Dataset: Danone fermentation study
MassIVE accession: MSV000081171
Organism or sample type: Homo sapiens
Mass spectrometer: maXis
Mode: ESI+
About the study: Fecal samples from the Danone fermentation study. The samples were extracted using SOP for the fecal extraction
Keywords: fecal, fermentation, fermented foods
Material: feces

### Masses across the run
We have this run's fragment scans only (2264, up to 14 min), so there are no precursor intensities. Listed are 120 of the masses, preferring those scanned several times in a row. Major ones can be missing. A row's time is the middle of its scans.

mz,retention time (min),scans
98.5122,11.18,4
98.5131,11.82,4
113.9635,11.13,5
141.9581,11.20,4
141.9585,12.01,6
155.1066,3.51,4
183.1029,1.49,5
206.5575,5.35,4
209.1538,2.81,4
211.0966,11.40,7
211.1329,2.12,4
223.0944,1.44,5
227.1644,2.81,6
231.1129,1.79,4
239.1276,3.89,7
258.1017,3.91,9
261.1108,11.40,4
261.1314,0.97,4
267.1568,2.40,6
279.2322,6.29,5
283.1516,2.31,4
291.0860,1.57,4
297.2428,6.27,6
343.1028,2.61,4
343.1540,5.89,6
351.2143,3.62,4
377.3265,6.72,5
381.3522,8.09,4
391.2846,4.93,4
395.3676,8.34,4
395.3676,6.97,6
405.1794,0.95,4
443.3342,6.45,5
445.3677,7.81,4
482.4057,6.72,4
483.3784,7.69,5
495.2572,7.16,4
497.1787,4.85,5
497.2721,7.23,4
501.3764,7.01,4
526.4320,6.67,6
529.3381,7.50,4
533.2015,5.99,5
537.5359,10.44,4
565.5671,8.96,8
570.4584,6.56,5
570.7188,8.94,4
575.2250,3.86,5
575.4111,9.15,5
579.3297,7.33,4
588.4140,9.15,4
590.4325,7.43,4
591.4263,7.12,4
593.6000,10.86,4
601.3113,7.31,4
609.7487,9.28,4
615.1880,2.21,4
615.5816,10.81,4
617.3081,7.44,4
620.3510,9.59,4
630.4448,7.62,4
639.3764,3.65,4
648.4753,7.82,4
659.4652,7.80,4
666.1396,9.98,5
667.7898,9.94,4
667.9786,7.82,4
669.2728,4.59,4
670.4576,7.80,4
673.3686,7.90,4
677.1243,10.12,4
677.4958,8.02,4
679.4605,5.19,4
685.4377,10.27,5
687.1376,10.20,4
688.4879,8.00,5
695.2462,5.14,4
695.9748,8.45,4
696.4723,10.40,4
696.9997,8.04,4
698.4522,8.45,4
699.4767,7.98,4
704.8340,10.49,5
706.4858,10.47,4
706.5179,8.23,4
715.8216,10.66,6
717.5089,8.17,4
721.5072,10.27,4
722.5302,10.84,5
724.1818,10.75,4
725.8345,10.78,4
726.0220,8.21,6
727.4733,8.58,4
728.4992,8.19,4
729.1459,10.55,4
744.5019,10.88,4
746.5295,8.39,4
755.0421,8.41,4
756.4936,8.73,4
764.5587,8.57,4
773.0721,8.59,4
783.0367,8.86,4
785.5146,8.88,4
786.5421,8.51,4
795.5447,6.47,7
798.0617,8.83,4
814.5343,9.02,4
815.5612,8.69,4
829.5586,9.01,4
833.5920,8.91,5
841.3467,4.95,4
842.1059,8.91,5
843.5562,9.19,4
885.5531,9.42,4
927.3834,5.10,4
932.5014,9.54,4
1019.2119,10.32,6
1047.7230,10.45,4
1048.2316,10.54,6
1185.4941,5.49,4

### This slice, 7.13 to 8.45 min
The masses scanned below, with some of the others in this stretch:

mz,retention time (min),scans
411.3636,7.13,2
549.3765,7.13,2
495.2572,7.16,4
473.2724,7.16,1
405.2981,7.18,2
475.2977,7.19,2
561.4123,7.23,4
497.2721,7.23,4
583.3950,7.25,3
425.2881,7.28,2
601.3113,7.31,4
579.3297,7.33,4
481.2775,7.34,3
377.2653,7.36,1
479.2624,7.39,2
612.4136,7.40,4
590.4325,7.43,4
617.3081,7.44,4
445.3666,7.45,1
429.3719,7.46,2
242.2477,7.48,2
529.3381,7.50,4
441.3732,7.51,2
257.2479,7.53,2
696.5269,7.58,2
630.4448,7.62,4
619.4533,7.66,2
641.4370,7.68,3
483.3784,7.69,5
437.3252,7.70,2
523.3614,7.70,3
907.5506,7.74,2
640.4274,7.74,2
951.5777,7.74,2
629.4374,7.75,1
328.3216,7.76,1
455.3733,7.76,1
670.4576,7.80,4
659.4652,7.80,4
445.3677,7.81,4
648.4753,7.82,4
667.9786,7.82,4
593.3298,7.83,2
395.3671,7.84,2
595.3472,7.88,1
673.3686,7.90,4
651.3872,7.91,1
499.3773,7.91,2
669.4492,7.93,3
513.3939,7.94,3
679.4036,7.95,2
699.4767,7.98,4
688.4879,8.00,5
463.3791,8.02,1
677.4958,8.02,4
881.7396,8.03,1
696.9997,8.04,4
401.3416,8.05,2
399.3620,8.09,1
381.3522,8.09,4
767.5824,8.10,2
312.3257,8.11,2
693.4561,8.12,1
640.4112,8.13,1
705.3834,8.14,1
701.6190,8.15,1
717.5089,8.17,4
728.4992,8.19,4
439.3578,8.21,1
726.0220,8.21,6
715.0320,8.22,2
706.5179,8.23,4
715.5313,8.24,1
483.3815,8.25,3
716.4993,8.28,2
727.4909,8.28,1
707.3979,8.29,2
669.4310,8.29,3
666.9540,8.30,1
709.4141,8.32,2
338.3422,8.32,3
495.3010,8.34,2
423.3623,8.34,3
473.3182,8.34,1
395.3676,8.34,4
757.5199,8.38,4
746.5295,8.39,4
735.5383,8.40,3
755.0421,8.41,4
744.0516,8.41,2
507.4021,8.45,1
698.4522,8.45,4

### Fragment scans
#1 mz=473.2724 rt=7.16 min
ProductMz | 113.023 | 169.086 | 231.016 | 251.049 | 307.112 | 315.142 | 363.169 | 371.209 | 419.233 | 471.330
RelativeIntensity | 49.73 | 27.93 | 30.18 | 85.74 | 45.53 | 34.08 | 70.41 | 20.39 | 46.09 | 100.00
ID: By mass alone: 113.023 C5H5O3+.

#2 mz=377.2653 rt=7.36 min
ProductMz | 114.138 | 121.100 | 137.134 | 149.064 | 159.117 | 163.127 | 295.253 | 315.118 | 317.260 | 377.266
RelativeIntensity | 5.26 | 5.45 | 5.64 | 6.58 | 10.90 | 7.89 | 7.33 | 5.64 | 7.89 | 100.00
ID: Tentative composition C21H38NaO4+. A better scan would help confirm this.

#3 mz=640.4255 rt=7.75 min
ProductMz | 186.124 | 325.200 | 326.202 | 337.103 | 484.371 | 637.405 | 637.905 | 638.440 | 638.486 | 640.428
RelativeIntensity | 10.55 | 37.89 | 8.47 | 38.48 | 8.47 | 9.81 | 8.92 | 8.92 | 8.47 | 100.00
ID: No confident match or formula.

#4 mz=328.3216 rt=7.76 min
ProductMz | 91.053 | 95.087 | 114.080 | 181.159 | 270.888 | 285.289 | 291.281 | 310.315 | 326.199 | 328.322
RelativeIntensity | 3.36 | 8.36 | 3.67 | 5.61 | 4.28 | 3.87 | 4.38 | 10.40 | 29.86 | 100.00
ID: Tentative composition C20H42NO2+.

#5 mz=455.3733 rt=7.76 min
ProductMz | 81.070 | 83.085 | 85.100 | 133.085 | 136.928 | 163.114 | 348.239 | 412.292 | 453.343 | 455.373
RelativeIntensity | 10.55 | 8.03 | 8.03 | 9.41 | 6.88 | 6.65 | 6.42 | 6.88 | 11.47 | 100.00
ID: Tentative composition C27H51O5+. This ion alone may not settle the call.

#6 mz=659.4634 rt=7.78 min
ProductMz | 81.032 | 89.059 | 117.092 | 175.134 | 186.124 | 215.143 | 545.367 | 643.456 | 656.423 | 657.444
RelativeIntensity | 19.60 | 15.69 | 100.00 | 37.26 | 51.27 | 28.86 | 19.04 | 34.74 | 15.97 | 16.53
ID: By mass alone: 117.092 C6H13O2+, 89.059 C4H9O2+.

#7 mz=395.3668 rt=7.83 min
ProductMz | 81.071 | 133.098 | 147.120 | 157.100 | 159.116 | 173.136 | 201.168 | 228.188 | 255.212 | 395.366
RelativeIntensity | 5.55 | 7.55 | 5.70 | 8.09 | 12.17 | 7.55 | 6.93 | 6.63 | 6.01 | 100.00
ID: Ion formula C29H47+; adduct and structure open.

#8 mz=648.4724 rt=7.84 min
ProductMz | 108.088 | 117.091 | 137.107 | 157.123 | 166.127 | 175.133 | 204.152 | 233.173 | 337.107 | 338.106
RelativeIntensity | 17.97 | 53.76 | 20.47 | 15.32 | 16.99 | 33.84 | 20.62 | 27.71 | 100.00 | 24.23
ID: By mass alone: 137.107 C8H13N2+, 117.091 C6H13O2+.

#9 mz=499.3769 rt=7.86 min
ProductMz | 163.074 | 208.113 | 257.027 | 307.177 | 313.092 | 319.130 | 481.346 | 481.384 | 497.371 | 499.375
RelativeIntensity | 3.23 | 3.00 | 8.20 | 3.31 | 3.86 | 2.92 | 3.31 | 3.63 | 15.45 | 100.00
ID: Tentative composition C30H52NaO4+. A better scan would help confirm this.

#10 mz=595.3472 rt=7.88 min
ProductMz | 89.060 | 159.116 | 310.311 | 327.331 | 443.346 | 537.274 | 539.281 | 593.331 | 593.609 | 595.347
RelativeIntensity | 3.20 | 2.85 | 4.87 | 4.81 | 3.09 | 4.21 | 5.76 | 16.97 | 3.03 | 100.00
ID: Tentative composition C30H52NaO10+. This ion alone may not settle the call.

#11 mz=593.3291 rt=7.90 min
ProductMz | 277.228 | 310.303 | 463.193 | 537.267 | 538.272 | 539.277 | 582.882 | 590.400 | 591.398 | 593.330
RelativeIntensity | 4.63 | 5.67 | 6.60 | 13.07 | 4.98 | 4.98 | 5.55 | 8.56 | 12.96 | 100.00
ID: Precursor loses C4H8 to 537.267.

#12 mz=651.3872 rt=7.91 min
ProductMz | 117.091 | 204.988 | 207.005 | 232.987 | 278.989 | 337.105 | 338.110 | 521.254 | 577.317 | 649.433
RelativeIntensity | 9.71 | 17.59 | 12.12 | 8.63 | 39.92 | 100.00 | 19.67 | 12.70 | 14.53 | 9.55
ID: Tentative composition C39H55O8+. A better scan would help confirm this. Confidence 0.79.
Annotated peaks:
  m/z 577.317 C35H45O7+
  m/z 521.254 C31H37O7+
  m/z 337.105 C20H17O5+
  m/z 117.091 C6H13O2+

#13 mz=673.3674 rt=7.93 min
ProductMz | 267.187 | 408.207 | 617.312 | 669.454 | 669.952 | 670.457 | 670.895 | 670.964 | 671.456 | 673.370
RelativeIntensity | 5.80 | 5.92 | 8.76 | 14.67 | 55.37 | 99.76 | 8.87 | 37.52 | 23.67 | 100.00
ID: Tentative composition C39H54NaO8+. This ion alone may not settle the call. Much of the strong signal is not assigned to this ion.

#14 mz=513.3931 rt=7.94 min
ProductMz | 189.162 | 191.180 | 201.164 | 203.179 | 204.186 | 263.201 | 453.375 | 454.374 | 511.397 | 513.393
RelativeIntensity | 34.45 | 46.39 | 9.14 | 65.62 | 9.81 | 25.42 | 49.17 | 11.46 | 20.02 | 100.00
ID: Ion formula C33H53O4+; adduct and structure open. A better scan would help confirm this. Confidence 0.97.
Annotated peaks:
  m/z 513.393 precursor
  m/z 263.201 C17H27O2+
  m/z 204.186 C15H24+•
  m/z 203.179 C15H23+
  m/z 201.164 C15H21+
  m/z 191.180 C14H23+

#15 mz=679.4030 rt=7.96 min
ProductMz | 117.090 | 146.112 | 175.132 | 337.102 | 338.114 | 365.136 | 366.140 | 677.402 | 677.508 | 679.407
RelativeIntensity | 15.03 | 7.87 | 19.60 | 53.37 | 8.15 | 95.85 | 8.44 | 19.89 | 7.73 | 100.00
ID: Tentative composition C37H59O11+. A better scan would help confirm this. Confidence 0.78.
Annotated peaks:
  m/z 679.407 precursor
  m/z 365.136 C22H21O5+
  m/z 175.132 C9H19O3+

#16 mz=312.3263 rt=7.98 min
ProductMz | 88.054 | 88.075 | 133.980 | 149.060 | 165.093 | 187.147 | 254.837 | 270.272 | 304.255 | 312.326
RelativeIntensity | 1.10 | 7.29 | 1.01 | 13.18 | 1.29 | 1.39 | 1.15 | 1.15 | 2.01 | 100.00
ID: Tentative composition C20H42NO+.

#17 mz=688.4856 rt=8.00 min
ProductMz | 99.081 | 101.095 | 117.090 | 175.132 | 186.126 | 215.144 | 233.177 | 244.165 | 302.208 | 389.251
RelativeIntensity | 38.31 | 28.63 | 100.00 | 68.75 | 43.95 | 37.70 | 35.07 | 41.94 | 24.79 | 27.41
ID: By mass alone: 99.081 C6H11O+.

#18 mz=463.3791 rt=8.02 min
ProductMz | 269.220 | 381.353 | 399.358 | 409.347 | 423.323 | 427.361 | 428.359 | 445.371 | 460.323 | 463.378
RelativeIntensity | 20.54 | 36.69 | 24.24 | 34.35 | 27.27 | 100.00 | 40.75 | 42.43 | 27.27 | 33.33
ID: Tentative composition C29H51O4+.

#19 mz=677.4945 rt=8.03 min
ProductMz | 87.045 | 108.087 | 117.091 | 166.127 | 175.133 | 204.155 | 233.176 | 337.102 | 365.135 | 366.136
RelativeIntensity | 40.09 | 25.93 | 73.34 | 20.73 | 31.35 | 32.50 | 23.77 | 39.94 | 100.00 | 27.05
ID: Tentative composition C40H69O8+. A better scan would help confirm this.

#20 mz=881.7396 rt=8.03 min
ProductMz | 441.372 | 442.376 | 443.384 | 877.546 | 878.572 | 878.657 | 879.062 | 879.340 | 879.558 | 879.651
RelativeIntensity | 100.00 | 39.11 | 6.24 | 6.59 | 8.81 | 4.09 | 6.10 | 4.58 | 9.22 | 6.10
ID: Tentative composition C60H97O4+. A better scan would help confirm this. Confidence 0.83.
Annotated peaks:
  m/z 441.372 C30H49O2+

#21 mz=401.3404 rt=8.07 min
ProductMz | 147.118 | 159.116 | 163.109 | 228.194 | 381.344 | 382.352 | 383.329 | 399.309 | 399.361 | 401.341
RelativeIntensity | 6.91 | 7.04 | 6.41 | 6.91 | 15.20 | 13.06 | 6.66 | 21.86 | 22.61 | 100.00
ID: Tentative composition C27H45O2+.

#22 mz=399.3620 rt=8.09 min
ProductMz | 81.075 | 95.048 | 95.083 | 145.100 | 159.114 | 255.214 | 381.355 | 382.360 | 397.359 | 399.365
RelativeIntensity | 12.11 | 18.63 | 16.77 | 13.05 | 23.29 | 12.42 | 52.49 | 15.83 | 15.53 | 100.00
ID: By mass alone: 145.100 C11H13+.

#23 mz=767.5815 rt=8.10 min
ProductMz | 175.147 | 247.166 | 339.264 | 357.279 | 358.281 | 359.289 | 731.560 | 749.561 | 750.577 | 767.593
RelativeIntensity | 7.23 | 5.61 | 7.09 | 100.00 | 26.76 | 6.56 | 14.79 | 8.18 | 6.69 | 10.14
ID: [M+H]+ of C48H78O7; a weak lead is CC(CCC(=O)OC(=O)CCC(C)C1CCC2C3C(O)CC4CC(O)CCC4(C)C3CCC12C)C1CCC2C3C(O)CC4CC(O)CCC4(C)C3CCC12C or something close to it. A better scan would help confirm this. Confidence 0.69.
Annotated peaks:
  m/z 731.560 C48H75O5+
  m/z 357.279 C24H37O2+

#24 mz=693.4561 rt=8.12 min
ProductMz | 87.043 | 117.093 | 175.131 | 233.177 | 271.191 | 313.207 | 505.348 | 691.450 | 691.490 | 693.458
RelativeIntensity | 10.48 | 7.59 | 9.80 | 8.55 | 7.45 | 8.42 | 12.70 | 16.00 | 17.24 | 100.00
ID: Ion formula C37H66NaO10+; adduct and structure open. A better scan would help confirm this.

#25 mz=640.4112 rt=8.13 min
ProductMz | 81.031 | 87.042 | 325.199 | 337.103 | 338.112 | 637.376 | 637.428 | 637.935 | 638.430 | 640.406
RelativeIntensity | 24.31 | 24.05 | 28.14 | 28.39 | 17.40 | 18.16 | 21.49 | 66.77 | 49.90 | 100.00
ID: Unknown.

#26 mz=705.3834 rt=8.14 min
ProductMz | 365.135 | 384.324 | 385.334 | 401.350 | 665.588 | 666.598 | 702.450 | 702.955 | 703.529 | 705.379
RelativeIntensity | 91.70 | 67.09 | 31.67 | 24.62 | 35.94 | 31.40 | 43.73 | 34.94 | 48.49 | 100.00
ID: Tentative composition C36H58NaO12+. A better scan would help confirm this.

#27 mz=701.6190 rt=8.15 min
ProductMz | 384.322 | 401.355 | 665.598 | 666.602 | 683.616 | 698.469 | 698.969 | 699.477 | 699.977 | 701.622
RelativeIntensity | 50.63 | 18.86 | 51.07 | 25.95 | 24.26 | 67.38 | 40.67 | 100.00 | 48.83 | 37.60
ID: Tentative composition C44H81N2O4+.

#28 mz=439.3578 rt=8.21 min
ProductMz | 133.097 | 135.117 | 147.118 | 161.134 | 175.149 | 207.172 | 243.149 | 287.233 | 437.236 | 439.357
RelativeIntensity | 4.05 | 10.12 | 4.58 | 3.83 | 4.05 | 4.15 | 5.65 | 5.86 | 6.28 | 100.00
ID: Tentative composition C30H47O2+.

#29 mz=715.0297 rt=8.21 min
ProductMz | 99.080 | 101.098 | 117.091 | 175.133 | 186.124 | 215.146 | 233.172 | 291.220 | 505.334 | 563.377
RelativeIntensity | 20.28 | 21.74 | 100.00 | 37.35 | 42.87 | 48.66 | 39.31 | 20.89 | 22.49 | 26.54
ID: By mass alone: 117.091 C6H13O2+.

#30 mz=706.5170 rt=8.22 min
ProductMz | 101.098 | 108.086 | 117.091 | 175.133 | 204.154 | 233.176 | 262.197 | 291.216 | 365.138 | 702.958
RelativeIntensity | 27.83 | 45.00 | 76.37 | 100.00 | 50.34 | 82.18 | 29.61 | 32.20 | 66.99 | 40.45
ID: Unknown.

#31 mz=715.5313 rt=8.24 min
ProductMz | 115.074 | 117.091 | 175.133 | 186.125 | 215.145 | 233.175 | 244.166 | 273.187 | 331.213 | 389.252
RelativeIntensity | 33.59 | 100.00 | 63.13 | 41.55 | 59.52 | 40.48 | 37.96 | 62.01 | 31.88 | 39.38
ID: Unassigned.

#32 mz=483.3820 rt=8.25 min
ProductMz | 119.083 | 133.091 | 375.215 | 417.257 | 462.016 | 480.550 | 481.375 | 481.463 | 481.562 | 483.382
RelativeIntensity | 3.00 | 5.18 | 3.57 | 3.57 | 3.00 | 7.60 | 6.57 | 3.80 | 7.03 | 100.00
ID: Tentative composition C32H51O3+. A better scan would help confirm this.

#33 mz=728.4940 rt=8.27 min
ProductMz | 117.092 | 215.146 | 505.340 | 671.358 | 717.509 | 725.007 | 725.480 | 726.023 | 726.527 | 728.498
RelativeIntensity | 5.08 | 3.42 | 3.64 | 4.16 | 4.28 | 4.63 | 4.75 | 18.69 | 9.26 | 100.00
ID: By mass alone: 117.092 C6H13O2+.

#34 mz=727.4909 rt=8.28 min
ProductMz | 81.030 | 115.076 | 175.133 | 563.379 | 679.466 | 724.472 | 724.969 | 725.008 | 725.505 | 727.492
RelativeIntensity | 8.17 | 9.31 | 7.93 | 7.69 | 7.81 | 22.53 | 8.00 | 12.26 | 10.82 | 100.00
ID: By mass alone: 115.076 C6H11O2+.

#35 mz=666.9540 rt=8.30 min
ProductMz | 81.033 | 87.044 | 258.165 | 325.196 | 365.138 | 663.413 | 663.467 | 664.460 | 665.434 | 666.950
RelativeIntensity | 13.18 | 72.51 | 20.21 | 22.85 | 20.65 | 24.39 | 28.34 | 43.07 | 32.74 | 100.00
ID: By mass alone: 87.044 C4H7O2+.

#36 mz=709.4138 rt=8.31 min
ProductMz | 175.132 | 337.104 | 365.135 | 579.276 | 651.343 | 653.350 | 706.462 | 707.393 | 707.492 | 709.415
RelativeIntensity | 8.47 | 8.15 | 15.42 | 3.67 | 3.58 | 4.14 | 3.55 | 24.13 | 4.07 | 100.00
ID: Tentative composition C36H62NaO12+. Confidence 0.51.
Annotated peaks:
  m/z 709.415 precursor
  m/z 653.350 C32H54NaO12+
  m/z 579.276 C28H44NaO11+
  m/z 175.132 C9H19O3+

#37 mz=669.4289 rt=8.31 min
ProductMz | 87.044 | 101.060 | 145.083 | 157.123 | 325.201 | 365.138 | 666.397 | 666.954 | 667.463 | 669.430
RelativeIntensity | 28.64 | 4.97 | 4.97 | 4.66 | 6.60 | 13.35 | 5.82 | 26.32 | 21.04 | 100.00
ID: By mass alone: 101.060 C5H9O2+, 87.044 C4H7O2+.

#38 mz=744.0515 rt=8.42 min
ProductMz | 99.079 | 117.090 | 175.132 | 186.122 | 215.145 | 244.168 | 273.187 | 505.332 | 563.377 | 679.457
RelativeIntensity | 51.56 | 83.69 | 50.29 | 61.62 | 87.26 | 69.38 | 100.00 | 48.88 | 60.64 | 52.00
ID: No annotation.

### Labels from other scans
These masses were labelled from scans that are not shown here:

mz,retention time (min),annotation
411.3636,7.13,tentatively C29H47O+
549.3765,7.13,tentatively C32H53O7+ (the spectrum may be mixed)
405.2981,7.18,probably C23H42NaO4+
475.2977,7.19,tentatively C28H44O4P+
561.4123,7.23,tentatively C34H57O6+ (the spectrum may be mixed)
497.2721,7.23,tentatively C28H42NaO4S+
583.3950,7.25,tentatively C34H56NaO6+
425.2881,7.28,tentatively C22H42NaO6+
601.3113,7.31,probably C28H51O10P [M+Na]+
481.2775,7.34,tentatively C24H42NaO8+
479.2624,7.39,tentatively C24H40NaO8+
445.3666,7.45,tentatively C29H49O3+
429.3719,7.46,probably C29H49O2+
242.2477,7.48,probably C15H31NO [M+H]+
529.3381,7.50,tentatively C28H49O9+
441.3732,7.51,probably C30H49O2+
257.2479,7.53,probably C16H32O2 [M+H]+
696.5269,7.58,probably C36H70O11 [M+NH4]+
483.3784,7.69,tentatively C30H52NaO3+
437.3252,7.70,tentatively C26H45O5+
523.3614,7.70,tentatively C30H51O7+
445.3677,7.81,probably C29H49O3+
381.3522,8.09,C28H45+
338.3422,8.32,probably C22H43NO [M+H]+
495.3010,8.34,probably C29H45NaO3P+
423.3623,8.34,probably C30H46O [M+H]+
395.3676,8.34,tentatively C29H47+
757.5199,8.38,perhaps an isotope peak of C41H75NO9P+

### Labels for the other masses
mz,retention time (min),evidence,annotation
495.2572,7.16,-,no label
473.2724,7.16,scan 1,no label
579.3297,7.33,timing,probably [M+H]+ of the molecule that gives 601.3113 (C28H51O10P)
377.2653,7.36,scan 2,tentatively C21H38NaO4+
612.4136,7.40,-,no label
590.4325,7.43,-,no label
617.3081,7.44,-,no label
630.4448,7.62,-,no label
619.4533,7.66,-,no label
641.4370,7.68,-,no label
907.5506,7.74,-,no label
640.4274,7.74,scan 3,no label
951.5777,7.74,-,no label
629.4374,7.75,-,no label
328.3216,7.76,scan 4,tentatively C20H42NO2+
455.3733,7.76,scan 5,tentatively C27H51O5+
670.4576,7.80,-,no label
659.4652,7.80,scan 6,no label
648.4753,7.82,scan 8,no label
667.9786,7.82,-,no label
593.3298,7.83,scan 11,no label
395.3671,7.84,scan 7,probably C29H47+
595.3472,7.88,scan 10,tentatively C30H52NaO10+
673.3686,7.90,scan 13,tentatively C39H54NaO8+ (the spectrum may be mixed)
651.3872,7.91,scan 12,tentatively C39H55O8+
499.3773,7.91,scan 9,tentatively C30H52NaO4+
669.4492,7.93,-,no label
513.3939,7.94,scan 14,probably C33H53O4+
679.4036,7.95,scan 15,tentatively C37H59O11+
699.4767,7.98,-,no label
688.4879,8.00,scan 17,no label
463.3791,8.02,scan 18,tentatively C29H51O4+
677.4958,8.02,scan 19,tentatively C40H69O8+
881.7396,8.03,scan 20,tentatively C60H97O4+
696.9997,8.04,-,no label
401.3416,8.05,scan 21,tentatively C27H45O2+
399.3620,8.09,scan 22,no label
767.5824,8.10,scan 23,"tentatively CC(CCC(=O)OC(=O)CCC(C)C1CCC2C3C(O)CC4CC(O)CCC4(C)C3CCC12C)C1CCC2C3C(O)CC4CC(O)CCC4(C)C3CCC12C or an isomer, C48H78O7 [M+H]+"
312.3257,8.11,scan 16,tentatively C20H42NO+
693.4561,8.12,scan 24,probably C37H66NaO10+
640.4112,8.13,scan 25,no label
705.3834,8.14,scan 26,tentatively C36H58NaO12+
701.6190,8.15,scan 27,tentatively C44H81N2O4+
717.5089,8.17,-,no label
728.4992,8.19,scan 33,no label
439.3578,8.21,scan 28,tentatively C30H47O2+
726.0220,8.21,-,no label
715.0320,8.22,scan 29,no label
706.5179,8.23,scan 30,no label
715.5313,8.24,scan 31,no label
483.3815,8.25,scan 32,tentatively C32H51O3+
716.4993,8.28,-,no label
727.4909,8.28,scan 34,no label
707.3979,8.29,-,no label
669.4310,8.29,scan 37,no label
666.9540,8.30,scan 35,no label
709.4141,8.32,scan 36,tentatively C36H62NaO12+
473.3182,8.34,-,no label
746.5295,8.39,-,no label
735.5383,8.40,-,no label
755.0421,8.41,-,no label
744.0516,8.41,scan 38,no label
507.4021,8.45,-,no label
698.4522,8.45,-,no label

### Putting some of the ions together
- At 7.31 min, 2 masses probably come from one molecule, C28H51O10P: 601.3113 [M+Na]+ and 579.3297 [M+H]+.